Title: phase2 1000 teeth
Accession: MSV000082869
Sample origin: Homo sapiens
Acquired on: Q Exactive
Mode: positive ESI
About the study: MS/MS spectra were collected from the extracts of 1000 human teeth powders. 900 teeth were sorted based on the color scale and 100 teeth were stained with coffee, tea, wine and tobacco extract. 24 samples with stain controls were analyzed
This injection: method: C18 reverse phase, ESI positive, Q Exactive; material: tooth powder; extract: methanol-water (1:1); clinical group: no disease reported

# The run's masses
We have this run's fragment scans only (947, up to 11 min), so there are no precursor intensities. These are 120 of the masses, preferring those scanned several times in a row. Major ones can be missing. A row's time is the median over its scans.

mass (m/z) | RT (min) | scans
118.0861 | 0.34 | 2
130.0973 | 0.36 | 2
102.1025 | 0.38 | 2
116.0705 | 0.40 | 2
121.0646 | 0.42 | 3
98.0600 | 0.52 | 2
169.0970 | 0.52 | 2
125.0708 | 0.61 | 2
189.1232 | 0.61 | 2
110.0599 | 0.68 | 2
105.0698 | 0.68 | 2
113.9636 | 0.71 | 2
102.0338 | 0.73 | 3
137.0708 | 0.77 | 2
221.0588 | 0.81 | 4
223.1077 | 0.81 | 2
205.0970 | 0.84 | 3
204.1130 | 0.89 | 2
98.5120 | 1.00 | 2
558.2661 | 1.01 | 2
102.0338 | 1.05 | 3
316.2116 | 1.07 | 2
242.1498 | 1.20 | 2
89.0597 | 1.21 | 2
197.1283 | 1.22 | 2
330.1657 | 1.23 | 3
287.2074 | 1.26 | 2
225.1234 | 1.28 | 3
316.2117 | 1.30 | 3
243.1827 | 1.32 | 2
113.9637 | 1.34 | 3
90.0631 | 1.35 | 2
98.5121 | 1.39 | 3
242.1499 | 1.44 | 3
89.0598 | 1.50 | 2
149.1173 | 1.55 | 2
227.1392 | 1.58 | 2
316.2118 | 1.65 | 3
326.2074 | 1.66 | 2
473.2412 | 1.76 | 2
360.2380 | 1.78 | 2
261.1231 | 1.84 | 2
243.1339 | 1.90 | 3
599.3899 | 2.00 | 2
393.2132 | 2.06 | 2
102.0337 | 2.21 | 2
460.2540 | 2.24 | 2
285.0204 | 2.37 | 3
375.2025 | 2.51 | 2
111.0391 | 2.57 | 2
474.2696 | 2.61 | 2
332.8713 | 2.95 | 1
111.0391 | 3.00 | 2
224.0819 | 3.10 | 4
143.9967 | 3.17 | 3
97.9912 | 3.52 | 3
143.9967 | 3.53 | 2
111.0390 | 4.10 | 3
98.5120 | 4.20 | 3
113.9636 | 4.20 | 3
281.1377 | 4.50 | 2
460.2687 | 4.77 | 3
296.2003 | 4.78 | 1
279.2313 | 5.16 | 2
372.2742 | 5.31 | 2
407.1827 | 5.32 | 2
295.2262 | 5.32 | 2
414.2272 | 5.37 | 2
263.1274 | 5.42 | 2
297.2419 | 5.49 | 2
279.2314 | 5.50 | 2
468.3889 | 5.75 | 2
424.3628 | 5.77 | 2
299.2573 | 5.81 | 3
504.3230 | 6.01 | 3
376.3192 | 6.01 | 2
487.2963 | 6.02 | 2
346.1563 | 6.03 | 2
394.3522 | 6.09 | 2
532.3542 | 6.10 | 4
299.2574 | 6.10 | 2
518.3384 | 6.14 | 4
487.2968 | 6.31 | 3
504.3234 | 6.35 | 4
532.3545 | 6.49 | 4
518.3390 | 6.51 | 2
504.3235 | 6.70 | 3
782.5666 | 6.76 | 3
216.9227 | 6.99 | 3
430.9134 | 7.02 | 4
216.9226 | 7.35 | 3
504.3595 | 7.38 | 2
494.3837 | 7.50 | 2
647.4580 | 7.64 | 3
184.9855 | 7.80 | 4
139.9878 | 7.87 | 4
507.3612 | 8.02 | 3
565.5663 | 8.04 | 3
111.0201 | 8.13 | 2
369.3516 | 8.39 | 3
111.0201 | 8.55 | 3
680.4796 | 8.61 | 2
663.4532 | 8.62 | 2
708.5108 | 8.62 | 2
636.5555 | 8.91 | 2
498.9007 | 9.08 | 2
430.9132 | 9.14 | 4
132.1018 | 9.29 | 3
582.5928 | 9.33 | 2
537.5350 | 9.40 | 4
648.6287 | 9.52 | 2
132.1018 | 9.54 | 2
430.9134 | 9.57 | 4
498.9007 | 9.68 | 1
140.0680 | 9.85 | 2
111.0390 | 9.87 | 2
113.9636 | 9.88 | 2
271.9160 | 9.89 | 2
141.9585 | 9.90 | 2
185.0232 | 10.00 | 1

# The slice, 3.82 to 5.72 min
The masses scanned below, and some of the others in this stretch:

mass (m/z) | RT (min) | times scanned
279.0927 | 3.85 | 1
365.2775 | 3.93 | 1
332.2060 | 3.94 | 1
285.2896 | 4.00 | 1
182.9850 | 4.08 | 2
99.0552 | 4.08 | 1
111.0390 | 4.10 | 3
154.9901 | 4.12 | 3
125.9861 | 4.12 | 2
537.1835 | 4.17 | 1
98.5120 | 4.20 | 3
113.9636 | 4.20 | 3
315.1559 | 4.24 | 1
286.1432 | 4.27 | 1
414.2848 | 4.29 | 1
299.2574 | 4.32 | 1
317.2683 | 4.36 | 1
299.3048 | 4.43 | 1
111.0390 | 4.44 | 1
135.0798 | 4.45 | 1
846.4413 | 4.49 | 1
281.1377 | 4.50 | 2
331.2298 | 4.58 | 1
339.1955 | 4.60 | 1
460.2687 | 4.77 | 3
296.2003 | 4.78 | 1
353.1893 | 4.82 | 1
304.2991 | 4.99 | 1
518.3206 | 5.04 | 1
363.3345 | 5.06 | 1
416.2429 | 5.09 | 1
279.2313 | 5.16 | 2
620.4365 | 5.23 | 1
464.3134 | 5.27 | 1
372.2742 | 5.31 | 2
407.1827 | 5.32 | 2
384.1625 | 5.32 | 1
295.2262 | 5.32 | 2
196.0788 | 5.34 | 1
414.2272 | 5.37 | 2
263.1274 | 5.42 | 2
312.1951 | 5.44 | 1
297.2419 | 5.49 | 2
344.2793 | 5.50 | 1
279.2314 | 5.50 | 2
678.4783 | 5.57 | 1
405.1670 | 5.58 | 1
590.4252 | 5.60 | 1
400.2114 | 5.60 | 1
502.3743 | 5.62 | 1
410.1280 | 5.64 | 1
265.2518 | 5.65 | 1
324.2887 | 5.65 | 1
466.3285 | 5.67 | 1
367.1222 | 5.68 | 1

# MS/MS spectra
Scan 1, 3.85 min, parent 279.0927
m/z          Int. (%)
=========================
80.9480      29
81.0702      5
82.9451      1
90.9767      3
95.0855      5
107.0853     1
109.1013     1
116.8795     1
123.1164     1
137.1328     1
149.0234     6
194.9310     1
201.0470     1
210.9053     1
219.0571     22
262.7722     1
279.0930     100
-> Ion formula C18H16OP+; adduct and structure open.

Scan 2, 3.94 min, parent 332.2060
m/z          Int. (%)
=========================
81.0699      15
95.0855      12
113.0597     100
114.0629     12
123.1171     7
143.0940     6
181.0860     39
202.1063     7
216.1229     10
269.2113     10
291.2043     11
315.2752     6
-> Tentative composition C16H30NO6+. Estimated probability 0.52.
Peak assignments: 216.1229 C10H18NO4+ (loss of C6H12O2) | 181.0860 C10H13O3+ | 123.1171 C9H15+ | 113.0597 C6H9O2+ | 95.0855 C7H11+ | 81.0699 C6H9+

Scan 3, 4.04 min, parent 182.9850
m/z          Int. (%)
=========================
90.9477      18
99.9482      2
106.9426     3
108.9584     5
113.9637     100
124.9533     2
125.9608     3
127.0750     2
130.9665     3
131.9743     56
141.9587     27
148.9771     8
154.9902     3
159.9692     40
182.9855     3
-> Likely iron adduct ion: FeC5H7N2O2+. Estimated probability 0.91.

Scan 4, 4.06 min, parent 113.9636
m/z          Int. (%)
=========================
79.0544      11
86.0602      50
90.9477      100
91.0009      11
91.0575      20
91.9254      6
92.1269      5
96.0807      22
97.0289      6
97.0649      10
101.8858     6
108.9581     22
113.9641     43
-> Formula: undetermined. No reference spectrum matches.

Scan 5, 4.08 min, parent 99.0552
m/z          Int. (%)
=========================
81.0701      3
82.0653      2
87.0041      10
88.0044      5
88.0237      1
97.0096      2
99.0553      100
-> Likely formula C4H6N2O ([M+H]+, ion C4H7N2O+).

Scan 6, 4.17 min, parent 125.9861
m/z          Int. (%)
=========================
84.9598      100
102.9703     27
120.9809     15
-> Likely calcium adduct ion: CaC3H4NO2+. Estimated probability 0.65.

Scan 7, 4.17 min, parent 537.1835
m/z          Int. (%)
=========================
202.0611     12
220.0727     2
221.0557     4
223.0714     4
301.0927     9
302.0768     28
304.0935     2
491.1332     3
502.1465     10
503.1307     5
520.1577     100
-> Precursor loses NH3 to 520.1577. Candidate ion formulas, none certain: C26H30N2NaO9+, score 0.51; C24H33N4O6S2+, score 0.21; C23H29N4O11+, score 0.20. Top candidate: [M+Na]+ of C26H30N2O9. If C26H30N2NaO9+: fragment formulas: 520.1577 C26H27NNaO9+, 301.0927 C13H17O8+. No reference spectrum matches.

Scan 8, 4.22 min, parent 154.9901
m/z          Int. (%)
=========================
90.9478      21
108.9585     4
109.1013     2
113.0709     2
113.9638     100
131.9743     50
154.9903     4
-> Reads as inorganic or metal-containing ion. Estimated probability 0.80.

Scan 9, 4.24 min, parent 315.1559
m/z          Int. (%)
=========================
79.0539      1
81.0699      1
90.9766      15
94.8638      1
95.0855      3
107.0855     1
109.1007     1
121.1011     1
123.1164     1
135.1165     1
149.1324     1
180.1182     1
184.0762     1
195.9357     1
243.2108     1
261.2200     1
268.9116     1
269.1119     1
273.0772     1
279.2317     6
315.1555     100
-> Tentative composition C17H24NaO4+. A better scan would help confirm this.

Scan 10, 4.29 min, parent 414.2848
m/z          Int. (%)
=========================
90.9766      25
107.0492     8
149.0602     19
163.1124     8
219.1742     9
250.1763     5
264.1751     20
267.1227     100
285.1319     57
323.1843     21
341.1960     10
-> Ion formula C22H40NO6+; adduct and structure open.

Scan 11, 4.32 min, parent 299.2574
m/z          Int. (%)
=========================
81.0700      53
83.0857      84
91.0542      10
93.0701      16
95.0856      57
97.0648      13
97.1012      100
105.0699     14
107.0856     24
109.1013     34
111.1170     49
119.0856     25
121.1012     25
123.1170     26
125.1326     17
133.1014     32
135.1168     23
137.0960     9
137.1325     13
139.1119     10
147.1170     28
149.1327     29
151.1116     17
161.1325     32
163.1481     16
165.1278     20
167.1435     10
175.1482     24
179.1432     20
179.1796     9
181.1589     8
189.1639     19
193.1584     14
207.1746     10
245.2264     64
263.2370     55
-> Likely formula C18H34O3 ([M+H]+, ion C18H35O3+). Estimated probability 0.79.
Ranked candidates for C18H34O3 [M+H]+: FA 18:1+1O, CCCCCCCCC1OC1CCCCCCCC(=O)O 0.31 | 10-Oxooctadecanoic acid, CCCCCCCCC(=O)CCCCCCCCC(=O)O 0.05 | 12-Oxooctadecanoic acid, CCCCCCC(=O)CCCCCCCCCCC(=O)O 0.04 | other 0.60
Peak assignments: 263.2370 C18H31O+ (loss of 2 H2O) | 245.2264 C18H29+ (loss of 3 H2O) | 181.1589 C12H21O+ (loss of C6H14O2) | 179.1796 C13H23+ (loss of C5H12O3) | 167.1435 C11H19O+ (loss of C7H16O2) | 163.1481 C12H19+ | 161.1325 C12H17+ | 151.1116 C10H15O+ | 149.1327 C11H17+ | 147.1170 C11H15+ | 139.1119 C9H15O+ (loss of C9H20O2) | 137.1325 C10H17+ (loss of C8H18O3) | 137.0960 C9H13O+ | 135.1168 C10H15+ | 133.1014 C10H13+ | 125.1326 C9H17+ (loss of C9H18O3) | 123.1170 C9H15+ (loss of C9H20O3) | 121.1012 C9H13+ | 119.0856 C9H11+ | 111.1170 C8H15+ (loss of C10H20O3) | 109.1013 C8H13+ (loss of C10H22O3) | 107.0856 C8H11+ | 105.0699 C8H9+ | 97.1012 C7H13+ | 97.0648 C6H9O+ | 95.0856 C7H11+ | 93.0701 C7H9+ | 91.0542 C7H7+ | 83.0857 C6H11+ | 81.0700 C6H9+

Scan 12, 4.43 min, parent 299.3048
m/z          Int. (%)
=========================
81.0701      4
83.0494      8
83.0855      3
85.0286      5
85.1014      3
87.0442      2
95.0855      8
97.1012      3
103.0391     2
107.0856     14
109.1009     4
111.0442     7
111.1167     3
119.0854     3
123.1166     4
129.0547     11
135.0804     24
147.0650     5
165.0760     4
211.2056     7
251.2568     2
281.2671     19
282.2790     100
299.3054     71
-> [M+H]+ of C18H38N2O; a weak lead is N-(4-aminobutyl)tetradecanamide, CCCCCCCCCCCCCC(=O)NCCCCN or something close to it. Estimated probability 0.70.
Ranked candidates for C18H38N2O [M+H]+: N-(4-aminobutyl)tetradecanamide, CCCCCCCCCCCCCC(=O)NCCCCN 0.29 | other 0.71
Peak assignments: 299.3054 C18H39N2O+ precursor | 282.2790 C18H36NO+ (loss of NH3) | 211.2056 C14H27O+ (loss of C4H12N2) | 109.1009 C8H13+ | 107.0856 C8H11+ | 95.0855 C7H11+ | 83.0494 C5H7O+ | 81.0701 C6H9+

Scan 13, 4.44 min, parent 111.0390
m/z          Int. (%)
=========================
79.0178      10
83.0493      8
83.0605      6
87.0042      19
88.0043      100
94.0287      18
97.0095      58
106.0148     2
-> Formula: undetermined. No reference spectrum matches.

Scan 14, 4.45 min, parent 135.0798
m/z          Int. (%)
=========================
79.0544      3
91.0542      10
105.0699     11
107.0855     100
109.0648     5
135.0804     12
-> Likely formula C9H10O ([M+H]+, ion C9H11O+). Estimated probability 0.88. Likely class: Benzene and substituted derivatives.
Ranked candidates for C9H10O [M+H]+: 3,4-Dimethylbenzaldehyde, Cc1ccc(C=O)cc1C 0.15 | 2,4-Dimethylbenzaldehyde, Cc1ccc(C=O)c(C)c1 0.07 | 3,5-Dimethylbenzaldehyde, Cc1cc(C)cc(C=O)c1 0.04 | other 0.74
Peak assignments: 135.0804 C9H11O+ precursor | 109.0648 C7H9O+ (loss of C2H2) | 107.0855 C8H11+ (loss of CO) | 105.0699 C8H9+ (loss of CH2O) | 91.0542 C7H7+ (loss of C2H4O)

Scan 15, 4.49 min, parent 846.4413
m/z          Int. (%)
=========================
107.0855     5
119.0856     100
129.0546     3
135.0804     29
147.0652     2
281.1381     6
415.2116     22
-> [2M+NH4]+ of C24H30O6; a weak lead is Dimethyldibenzylidene sorbitol, Cc1ccc(C2OC3COC(c4ccc(C)c(C)c4)OC3C(C(O)CO)O2)cc1C or something close to it. Another ion of the same compound would help confirm this. Estimated probability 0.51.
Peak assignments: 415.2116 C24H31O6+ | 281.1381 C15H21O5+ | 135.0804 C9H11O+ | 119.0856 C9H11+ | 107.0855 C8H11+

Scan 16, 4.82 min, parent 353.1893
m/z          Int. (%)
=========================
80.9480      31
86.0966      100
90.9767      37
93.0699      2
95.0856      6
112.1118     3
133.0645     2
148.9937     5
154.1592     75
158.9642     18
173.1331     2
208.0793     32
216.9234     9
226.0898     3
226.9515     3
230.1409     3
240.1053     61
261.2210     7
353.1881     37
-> Fragments with one fitting formula: 154.1592 C10H20N+, 95.0856 C7H11+, 86.0966 C5H12N+. Candidate ion formulas, none certain: C18H29N2O3S+, score 0.10. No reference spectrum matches.

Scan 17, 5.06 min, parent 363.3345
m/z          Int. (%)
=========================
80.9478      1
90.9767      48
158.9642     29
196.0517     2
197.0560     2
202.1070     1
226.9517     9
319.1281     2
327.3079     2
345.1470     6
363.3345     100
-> Ion formula C21H44N2NaO+; adduct and structure open. Another ion of the same compound would help confirm this.

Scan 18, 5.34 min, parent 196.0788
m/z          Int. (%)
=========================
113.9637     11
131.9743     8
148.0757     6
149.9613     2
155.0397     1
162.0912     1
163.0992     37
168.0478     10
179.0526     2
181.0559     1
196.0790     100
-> Precursor loses C2H4 to 168.0478, CH4S to 148.0757. Candidate ion formulas, none certain: C10H14NOS+, score 0.89. Top candidate: [M+H]+ of C10H13NOS. If C10H14NOS+: assigned product ions: 179.0526 C10H11OS+, 168.0478 C8H10NOS+, 148.0757 C9H10NO+. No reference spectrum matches.

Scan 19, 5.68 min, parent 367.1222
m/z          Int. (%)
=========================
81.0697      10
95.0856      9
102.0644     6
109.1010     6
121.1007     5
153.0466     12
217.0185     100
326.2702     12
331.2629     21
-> Tentative composition C20H25Cl2O2+. Estimated probability 0.70.
Peak assignments: 217.0185 C10H11Cl2O+ (loss of C10H14O) | 153.0466 C9H10Cl+ | 121.1007 C9H13+ | 109.1010 C8H13+ | 95.0856 C7H11+ | 81.0697 C6H9+

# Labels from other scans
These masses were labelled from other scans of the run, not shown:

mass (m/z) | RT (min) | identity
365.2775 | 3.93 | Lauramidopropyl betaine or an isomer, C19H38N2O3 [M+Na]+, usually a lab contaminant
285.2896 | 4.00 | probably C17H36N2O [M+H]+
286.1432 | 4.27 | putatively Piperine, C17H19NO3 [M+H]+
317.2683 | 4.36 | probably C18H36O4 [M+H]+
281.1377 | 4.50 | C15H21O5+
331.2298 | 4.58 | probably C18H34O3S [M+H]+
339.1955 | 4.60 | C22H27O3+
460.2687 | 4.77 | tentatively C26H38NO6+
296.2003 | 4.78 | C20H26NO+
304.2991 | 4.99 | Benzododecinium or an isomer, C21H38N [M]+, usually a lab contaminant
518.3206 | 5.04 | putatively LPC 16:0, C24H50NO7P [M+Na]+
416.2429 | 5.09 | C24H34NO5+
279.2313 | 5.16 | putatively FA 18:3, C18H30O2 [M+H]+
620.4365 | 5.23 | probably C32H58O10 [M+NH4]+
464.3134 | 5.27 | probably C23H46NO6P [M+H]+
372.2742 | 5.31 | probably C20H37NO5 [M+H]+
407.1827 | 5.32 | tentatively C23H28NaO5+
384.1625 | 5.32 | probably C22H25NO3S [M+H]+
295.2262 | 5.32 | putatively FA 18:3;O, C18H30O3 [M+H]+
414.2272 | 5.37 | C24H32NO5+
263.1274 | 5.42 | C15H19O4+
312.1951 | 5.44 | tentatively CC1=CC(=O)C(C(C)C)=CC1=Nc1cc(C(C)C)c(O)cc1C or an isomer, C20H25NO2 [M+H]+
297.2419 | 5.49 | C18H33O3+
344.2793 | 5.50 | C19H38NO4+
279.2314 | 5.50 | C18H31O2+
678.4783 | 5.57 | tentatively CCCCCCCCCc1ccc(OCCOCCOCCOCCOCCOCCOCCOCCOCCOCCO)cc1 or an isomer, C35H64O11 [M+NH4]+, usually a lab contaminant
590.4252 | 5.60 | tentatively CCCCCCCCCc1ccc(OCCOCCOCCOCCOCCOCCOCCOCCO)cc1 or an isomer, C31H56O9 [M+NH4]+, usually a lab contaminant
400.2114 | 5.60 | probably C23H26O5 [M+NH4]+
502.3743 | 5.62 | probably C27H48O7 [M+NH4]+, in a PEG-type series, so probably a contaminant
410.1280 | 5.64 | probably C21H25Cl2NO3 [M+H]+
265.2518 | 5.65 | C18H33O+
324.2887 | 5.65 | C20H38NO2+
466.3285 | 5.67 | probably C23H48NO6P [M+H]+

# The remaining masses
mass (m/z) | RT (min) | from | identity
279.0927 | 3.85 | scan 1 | probably C18H16OP+
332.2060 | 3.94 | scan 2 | tentatively C16H30NO6+
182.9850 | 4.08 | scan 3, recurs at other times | probably an iron adduct ion (perhaps background, or a peak's tail)
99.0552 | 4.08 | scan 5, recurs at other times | probably C4H6N2O [M+H]+ (perhaps background, or a peak's tail)
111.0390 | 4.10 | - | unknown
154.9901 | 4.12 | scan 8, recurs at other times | probably an inorganic or metal-containing ion (perhaps background, or a peak's tail)
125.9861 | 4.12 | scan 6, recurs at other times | probably a calcium adduct ion (perhaps background, or a peak's tail)
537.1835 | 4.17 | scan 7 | unknown
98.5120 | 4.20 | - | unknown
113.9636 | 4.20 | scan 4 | unknown
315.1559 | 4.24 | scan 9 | tentatively C17H24NaO4+
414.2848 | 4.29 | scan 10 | probably C22H40NO6+
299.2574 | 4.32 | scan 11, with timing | probably [M+H-H2O]+ of the molecule that gives 317.2683 (C18H36O4)
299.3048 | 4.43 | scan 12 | tentatively N-(4-aminobutyl)tetradecanamide or an isomer, C18H38N2O [M+H]+
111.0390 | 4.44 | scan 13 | unknown
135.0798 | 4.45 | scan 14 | probably C9H10O [M+H]+
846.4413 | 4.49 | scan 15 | tentatively Dimethyldibenzylidene sorbitol or an isomer, C24H30O6 [2M+NH4]+
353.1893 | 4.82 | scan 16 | unknown
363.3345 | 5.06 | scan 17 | probably C21H44N2NaO+
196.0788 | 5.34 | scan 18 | unknown
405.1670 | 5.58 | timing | probably [M+Na]+ of the molecule that gives 400.2114 (C23H26O5)
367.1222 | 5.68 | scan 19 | tentatively C20H25Cl2O2+

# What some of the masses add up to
- At 4.36 min, 2 masses probably come from one molecule, C18H36O4: 317.2683 [M+H]+ and 299.2574 [M+H-H2O]+.
- At 5.60 min, 2 masses probably come from one molecule, C23H26O5: 400.2114 [M+NH4]+ and 405.1670 [M+Na]+.